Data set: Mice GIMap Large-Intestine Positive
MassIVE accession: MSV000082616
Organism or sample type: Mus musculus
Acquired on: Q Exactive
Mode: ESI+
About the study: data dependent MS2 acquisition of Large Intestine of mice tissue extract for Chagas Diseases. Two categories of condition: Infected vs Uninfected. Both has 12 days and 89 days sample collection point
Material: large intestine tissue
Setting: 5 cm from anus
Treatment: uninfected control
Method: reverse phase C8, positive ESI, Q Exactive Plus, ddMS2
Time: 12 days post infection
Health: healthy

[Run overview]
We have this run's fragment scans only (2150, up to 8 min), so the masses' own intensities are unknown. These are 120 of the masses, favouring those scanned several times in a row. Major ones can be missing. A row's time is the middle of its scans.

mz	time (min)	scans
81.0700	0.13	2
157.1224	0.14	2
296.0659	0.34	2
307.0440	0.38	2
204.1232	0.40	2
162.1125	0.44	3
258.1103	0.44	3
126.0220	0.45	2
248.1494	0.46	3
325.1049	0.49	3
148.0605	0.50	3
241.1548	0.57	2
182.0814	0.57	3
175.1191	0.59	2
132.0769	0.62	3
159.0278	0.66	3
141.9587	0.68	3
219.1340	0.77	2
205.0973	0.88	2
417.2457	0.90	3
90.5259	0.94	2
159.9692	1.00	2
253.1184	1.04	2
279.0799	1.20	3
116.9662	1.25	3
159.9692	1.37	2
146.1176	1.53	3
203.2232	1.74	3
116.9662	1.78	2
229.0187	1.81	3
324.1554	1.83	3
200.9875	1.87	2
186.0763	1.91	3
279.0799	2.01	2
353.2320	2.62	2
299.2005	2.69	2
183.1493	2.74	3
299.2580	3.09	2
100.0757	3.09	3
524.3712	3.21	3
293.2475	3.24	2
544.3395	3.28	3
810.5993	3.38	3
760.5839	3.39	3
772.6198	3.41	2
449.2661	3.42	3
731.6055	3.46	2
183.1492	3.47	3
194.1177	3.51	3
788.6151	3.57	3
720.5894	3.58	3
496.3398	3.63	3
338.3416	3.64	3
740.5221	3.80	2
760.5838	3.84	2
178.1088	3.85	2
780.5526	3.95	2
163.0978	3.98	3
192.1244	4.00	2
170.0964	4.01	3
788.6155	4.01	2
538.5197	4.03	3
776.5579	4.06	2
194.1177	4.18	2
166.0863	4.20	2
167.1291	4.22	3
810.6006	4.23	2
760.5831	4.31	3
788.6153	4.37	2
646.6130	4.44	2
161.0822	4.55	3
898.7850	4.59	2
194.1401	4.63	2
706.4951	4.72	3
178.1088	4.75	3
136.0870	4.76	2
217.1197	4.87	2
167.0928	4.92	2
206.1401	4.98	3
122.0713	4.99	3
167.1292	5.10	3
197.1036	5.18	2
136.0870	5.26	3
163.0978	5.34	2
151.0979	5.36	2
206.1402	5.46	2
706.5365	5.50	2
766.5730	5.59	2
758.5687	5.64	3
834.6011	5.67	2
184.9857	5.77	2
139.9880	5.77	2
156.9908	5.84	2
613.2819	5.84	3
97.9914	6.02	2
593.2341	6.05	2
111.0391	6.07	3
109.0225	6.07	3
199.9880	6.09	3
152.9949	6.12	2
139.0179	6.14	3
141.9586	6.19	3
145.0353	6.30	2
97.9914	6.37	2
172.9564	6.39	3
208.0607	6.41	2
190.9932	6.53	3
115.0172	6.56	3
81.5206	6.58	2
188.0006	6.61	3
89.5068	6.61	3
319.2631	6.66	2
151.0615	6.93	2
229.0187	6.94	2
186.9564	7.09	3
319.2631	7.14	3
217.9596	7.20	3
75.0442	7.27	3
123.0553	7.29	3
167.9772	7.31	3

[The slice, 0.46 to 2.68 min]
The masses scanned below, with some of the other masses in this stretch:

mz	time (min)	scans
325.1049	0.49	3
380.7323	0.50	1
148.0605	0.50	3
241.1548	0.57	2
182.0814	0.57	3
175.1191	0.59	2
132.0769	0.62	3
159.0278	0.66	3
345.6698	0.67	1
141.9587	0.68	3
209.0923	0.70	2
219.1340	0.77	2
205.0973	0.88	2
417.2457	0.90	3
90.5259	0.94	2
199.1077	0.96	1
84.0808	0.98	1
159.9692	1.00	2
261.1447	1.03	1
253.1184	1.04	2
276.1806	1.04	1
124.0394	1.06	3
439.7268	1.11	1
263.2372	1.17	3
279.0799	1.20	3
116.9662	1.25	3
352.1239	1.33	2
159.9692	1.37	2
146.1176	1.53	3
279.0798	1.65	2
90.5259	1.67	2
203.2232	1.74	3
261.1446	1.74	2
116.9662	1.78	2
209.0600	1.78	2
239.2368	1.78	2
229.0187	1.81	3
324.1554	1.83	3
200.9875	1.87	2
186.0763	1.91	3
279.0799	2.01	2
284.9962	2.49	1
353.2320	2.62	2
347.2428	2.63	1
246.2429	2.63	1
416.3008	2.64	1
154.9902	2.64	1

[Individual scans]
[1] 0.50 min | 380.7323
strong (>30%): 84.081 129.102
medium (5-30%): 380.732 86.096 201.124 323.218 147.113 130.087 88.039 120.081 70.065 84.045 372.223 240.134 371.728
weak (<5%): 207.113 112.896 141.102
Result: Fragments with one fitting formula: 147.113 C6H15N2O2+, 130.087 C6H12NO2+, 129.102 C6H13N2O+, 120.081 C8H10N+, 88.039 C3H6NO2+, 86.096 C5H12N+, 84.081 C5H10N+, 84.045 C4H6NO+, 70.065 C4H8N+.

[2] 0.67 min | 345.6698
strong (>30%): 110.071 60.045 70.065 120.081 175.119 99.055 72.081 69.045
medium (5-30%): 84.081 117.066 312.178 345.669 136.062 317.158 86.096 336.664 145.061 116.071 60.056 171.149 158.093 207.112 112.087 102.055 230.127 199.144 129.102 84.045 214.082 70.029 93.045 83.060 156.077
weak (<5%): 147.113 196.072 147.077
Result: Fragments with one fitting formula: 145.061 C5H9N2O3+, 136.062 C5H6N5+, 129.102 C6H13N2O+, 120.081 C8H10N+, 117.066 C4H9N2O2+, 116.071 C5H10NO2+, 112.087 C5H10N3+, 110.071 C5H8N3+, 102.055 C4H8NO2+, 99.055 C4H7N2O+, 93.045 C5H5N2+, 86.096 C5H12N+, 84.081 C5H10N+, 84.045 C4H6NO+, 83.060 C4H7N2+, 72.081 C4H10N+, 70.065 C4H8N+, 70.029 C3H4NO+, 69.045 C3H5N2+, 60.045 C2H6NO+.

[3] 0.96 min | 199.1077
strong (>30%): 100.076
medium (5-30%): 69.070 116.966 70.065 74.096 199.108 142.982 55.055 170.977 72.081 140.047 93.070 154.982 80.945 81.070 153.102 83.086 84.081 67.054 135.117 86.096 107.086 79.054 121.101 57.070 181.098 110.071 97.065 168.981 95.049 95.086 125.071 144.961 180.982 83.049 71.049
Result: C9H15N2O3+; most likely C9H14N2O3 as [M+H]+. No structure assigned.
Annotated peaks: m/z 199.108 precursor; m/z 153.102 C8H13N2O+ (loss of CH2O2); m/z 140.047 C7H8O3+•; m/z 125.071 C6H9N2O+ (loss of C3H6O2); m/z 107.086 C8H11+ (loss of CH4N2O3); m/z 100.076 C5H10NO+ (loss of C4H5NO2); m/z 97.065 C6H9O+; m/z 95.086 C7H11+; m/z 95.049 C6H7O+; m/z 93.070 C7H9+; m/z 86.096 C5H12N+; m/z 84.081 C5H10N+; m/z 83.086 C6H11+; m/z 83.049 C5H7O+; m/z 81.070 C6H9+; m/z 79.054 C6H7+; m/z 74.096 C4H12N+; m/z 72.081 C4H10N+; m/z 71.049 C4H7O+; m/z 70.065 C4H8N+; m/z 69.070 C5H9+; m/z 67.054 C5H7+; m/z 57.070 C4H9+; m/z 55.055 C4H7+

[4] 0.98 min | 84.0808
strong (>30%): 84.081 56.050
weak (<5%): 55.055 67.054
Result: The ion is C5H10N+.
Annotated peaks: m/z 84.081 precursor; m/z 67.054 C5H7+ (loss of NH3); m/z 56.050 C3H6N+ (loss of C2H4); m/z 55.055 C4H7+ (loss of CH3N)

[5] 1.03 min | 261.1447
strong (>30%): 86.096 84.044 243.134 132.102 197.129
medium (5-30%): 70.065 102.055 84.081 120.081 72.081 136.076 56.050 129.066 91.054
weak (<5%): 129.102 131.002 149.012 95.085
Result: C11H21N2O5+; most likely C11H20N2O5 as [M+H]+. No structure assigned. Likely class: Carboxylic acids and derivatives.
Chance of each structure for C11H20N2O5 [M+H]+: glutamylisoleucine, CCC(C)C(NC(=O)C(N)CCC(=O)O)C(=O)O 0.43; Glu-Leu, CC(C)CC(NC(=O)C(N)CCC(=O)O)C(=O)O 0.03; gamma-Glu-Ile, CCC(C)C(NC(=O)CCC(N)C(=O)O)C(=O)O 0.03; none of these 0.51
Annotated peaks: m/z 243.134 C11H19N2O4+ (loss of H2O); m/z 197.129 C10H17N2O2+ (loss of CH2O2 + H2O); m/z 136.076 C8H10NO+; m/z 132.102 C6H14NO2+; m/z 129.102 C6H13N2O+; m/z 129.066 C5H9N2O2+; m/z 120.081 C8H10N+; m/z 102.055 C4H8NO2+; m/z 95.085 C7H11+; m/z 91.054 C7H7+; m/z 86.096 C5H12N+; m/z 84.081 C5H10N+; m/z 84.044 C4H6NO+; m/z 72.081 C4H10N+; m/z 70.065 C4H8N+; m/z 56.050 C3H6N+

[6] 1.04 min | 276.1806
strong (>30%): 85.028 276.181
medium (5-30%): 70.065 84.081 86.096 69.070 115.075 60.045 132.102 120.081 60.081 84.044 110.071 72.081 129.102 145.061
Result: acylcarnitine; CAR 6:0;O; C13H25NO5; [M+H]+. Only the carbons, unsaturation and extra oxygens of the chain are known.
Annotated peaks: m/z 276.181 precursor; m/z 132.102 C6H14NO2+; m/z 120.081 C8H10N+; m/z 115.075 C6H11O2+; m/z 86.096 C5H12N+; m/z 85.028 C4H5O2+; m/z 84.081 C5H10N+; m/z 84.044 C4H6NO+; m/z 72.081 C4H10N+; m/z 70.065 C4H8N+; m/z 69.070 C5H9+; m/z 60.081 C3H10N+; m/z 60.045 C2H6NO+

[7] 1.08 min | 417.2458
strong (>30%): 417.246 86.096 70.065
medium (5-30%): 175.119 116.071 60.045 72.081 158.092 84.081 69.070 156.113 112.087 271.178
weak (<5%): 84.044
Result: C17H33N6O6+; most likely C17H32N6O6 as [M+H]+. No structure assigned. Likely class: Polypeptides.
Annotated peaks: m/z 417.246 precursor; m/z 175.119 C6H15N4O2+; m/z 158.092 C6H12N3O2+; m/z 156.113 C7H14N3O+; m/z 116.071 C5H10NO2+; m/z 112.087 C5H10N3+; m/z 86.096 C5H12N+; m/z 84.081 C5H10N+; m/z 84.044 C4H6NO+; m/z 72.081 C4H10N+; m/z 70.065 C4H8N+; m/z 69.070 C5H9+; m/z 60.045 C2H6NO+

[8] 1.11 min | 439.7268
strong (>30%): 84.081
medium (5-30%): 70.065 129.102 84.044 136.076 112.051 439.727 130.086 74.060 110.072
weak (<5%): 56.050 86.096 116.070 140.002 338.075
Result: Fragments with one fitting formula: 136.076 C8H10NO+, 130.086 C6H12NO2+, 129.102 C6H13N2O+, 84.081 C5H10N+, 84.044 C4H6NO+, 74.060 C3H8NO+, 70.065 C4H8N+.

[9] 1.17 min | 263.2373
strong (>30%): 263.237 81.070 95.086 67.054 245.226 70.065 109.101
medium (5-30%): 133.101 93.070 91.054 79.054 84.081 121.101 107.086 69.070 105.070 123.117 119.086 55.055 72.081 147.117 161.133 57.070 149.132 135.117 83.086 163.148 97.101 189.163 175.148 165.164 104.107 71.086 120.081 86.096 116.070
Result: [M+H]+, C18H30O, CC(C)(C)c1cc(C(C)(C)C)c(O)c(C(C)(C)C)c1, 2,4,6-Tri-tert-butylphenol [level 2] Regioisomers cannot be ruled out by MS2. Belongs to Benzene and substituted derivatives.
Annotated peaks: m/z 263.237 precursor; m/z 245.226 C18H29+ (loss of H2O); m/z 189.163 C14H21+ (loss of C4H10O); m/z 175.148 C13H19+ (loss of C5H12O); m/z 163.148 C12H19+; m/z 161.133 C12H17+; m/z 149.132 C11H17+; m/z 147.117 C11H15+; m/z 135.117 C10H15+; m/z 133.101 C10H13+; m/z 123.117 C9H15+; m/z 121.101 C9H13+; m/z 119.086 C9H11+; m/z 109.101 C8H13+; m/z 107.086 C8H11+; m/z 105.070 C8H9+; m/z 95.086 C7H11+; m/z 93.070 C7H9+; m/z 91.054 C7H7+; m/z 83.086 C6H11+; m/z 81.070 C6H9+; m/z 79.054 C6H7+; m/z 69.070 C5H9+; m/z 67.054 C5H7+; m/z 57.070 C4H9+; m/z 55.055 C4H7+

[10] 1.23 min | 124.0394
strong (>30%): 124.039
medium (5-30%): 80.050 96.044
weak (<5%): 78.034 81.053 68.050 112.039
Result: The ion is C6H6NO2+. Likely class: Pyridines and derivatives.
Annotated peaks: m/z 124.039 precursor; m/z 96.044 C5H6NO+ (loss of CO); m/z 80.050 C5H6N+ (loss of CO2); m/z 78.034 C5H4N+ (loss of CH2O2); m/z 68.050 C4H6N+ (loss of C2O2)

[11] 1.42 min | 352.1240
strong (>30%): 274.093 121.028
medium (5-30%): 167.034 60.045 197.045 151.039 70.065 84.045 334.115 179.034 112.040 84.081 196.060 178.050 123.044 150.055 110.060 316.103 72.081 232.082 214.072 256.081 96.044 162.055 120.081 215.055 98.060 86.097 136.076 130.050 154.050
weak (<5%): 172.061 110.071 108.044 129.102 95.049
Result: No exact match. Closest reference: Aceneuramic acid, CC(=O)NC(C(O)CC(=O)C(=O)O)C(O)C(O)C(O)CO ([M+H]+ 310.1133), shifted by +42.0106 (+C2H2O). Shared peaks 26, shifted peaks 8. Likely C13H21NO10, observed as [M+H]+. The link is tentative.
Annotated peaks: m/z 334.115 C13H20NO9+ (loss of H2O); m/z 316.103 C13H18NO8+ (loss of 2 H2O); m/z 274.093 C11H16NO7+ (loss of C2H6O3); m/z 256.081 C11H14NO6+; m/z 232.082 C9H14NO6+; m/z 215.055 C9H11O6+; m/z 214.072 C9H12NO5+; m/z 179.034 C9H7O4+; m/z 178.050 C9H8NO3+; m/z 172.061 C7H10NO4+; m/z 167.034 C8H7O4+; m/z 162.055 C9H8NO2+; m/z 154.050 C7H8NO3+; m/z 151.039 C8H7O3+; m/z 150.055 C8H8NO2+; m/z 130.050 C5H8NO3+; m/z 123.044 C7H7O2+; m/z 121.028 C7H5O2+; m/z 112.040 C5H6NO2+; m/z 110.060 C6H8NO+; m/z 108.044 C6H6NO+; m/z 98.060 C5H8NO+; m/z 96.044 C5H6NO+; m/z 95.049 C6H7O+; m/z 84.045 C4H6NO+; m/z 60.045 C2H6NO+

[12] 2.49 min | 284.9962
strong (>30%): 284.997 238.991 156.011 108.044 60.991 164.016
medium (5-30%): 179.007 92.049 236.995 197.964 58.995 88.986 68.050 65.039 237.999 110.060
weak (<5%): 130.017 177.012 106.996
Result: Losses from the precursor: CH2O2 to 238.991. Fragments with one fitting formula: 68.050 C4H6N+, 65.039 C5H5+.

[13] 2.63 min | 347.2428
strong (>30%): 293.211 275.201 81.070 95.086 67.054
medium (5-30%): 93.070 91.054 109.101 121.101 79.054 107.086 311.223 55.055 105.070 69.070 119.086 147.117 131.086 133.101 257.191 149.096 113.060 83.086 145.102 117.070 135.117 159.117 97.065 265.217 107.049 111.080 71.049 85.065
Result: C18H35O6+; most likely C18H34O6 as [M+H]+. No structure assigned. Likely class: Fatty Acyls.
Annotated peaks: m/z 293.211 C18H29O3+ (loss of 3 H2O); m/z 275.201 C18H27O2+; m/z 265.217 C17H29O2+; m/z 257.191 C18H25O+; m/z 159.117 C12H15+; m/z 149.096 C10H13O+; m/z 147.117 C11H15+; m/z 145.102 C11H13+; m/z 135.117 C10H15+; m/z 133.101 C10H13+; m/z 131.086 C10H11+; m/z 121.101 C9H13+; m/z 119.086 C9H11+; m/z 117.070 C9H9+; m/z 113.060 C6H9O2+; m/z 111.080 C7H11O+; m/z 109.101 C8H13+; m/z 107.086 C8H11+; m/z 107.049 C7H7O+; m/z 105.070 C8H9+; m/z 97.065 C6H9O+; m/z 95.086 C7H11+; m/z 93.070 C7H9+; m/z 91.054 C7H7+; m/z 85.065 C5H9O+; m/z 83.086 C6H11+; m/z 81.070 C6H9+; m/z 79.054 C6H7+; m/z 71.049 C4H7O+; m/z 69.070 C5H9+; m/z 67.054 C5H7+; m/z 55.055 C4H7+

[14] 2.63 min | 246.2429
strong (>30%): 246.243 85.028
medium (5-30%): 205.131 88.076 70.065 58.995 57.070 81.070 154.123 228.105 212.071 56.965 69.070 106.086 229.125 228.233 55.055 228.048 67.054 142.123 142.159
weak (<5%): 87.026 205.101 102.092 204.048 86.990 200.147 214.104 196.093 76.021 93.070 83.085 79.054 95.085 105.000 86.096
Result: The ion is C14H32NO2+.

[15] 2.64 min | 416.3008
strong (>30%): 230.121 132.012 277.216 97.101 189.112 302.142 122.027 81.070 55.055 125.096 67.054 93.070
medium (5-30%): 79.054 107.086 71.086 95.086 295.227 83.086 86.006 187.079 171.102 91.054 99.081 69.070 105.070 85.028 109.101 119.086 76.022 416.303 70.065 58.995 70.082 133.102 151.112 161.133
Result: Best ion formula, uncertain: C22H42NO6+. This scan alone may not settle the call.
Annotated peaks: m/z 416.303 precursor; m/z 295.227 C18H31O3+; m/z 189.112 C9H17O4+; m/z 171.102 C9H15O3+; m/z 161.133 C12H17+; m/z 151.112 C10H15O+; m/z 133.102 C10H13+; m/z 125.096 C8H13O+; m/z 119.086 C9H11+; m/z 109.101 C8H13+; m/z 107.086 C8H11+; m/z 105.070 C8H9+; m/z 99.081 C6H11O+; m/z 97.101 C7H13+; m/z 95.086 C7H11+; m/z 93.070 C7H9+; m/z 91.054 C7H7+; m/z 85.028 C4H5O2+; m/z 83.086 C6H11+; m/z 81.070 C6H9+; m/z 79.054 C6H7+; m/z 71.086 C5H11+; m/z 70.065 C4H8N+; m/z 69.070 C5H9+; m/z 67.054 C5H7+; m/z 55.055 C4H7+

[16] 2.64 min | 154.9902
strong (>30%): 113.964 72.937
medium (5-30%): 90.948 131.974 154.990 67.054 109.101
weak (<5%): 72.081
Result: Reads as inorganic or metal-containing ion.

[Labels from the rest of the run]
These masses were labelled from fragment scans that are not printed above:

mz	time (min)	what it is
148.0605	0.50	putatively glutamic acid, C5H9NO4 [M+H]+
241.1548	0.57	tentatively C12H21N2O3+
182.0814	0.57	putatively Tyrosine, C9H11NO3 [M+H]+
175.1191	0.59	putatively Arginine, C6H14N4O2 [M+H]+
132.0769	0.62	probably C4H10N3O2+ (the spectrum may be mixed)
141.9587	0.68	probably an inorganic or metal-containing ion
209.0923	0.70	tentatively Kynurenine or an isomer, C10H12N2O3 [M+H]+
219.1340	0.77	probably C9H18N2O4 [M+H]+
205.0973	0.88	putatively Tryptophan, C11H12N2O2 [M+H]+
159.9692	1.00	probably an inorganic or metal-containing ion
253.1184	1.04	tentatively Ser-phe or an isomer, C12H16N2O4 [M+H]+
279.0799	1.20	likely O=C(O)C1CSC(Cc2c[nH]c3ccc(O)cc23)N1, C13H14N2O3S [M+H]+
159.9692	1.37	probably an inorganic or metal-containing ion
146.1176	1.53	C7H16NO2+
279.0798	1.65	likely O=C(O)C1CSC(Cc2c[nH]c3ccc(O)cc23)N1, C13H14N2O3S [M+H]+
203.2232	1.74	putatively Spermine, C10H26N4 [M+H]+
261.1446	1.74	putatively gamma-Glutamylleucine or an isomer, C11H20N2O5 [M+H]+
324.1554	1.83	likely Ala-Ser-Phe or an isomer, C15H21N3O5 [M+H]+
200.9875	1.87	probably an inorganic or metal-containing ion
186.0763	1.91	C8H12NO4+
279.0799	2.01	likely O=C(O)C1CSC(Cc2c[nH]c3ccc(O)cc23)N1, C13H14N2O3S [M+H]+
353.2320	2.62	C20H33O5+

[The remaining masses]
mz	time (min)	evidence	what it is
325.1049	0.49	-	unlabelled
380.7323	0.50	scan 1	unlabelled
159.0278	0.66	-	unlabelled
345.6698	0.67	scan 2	unlabelled
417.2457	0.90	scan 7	probably C17H32N6O6 [M+H]+
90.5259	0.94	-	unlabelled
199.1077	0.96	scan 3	probably C9H14N2O3 [M+H]+
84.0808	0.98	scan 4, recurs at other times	C5H10N+ (perhaps background, or a peak's tail)
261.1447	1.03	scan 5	probably C11H20N2O5 [M+H]+
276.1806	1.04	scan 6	CAR 6:0;O, C13H25NO5 [M+H]+
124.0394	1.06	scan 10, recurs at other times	C6H6NO2+ (perhaps background, or a peak's tail)
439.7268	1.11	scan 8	unlabelled
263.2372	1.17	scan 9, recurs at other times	putatively 2,4,6-Tri-tert-butylphenol, C18H30O [M+H]+, usually a lab contaminant (perhaps background, or a peak's tail)
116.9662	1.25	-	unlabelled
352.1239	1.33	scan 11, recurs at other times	probably C13H21NO10 [M+H]+ (perhaps background, or a peak's tail)
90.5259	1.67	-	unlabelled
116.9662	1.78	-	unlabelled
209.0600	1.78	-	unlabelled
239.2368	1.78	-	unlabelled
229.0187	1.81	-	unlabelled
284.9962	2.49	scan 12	unlabelled
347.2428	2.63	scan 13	probably C18H34O6 [M+H]+
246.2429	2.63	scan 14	probably C14H32NO2+
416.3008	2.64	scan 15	tentatively C22H42NO6+
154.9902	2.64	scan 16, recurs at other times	probably an inorganic or metal-containing ion (perhaps background, or a peak's tail)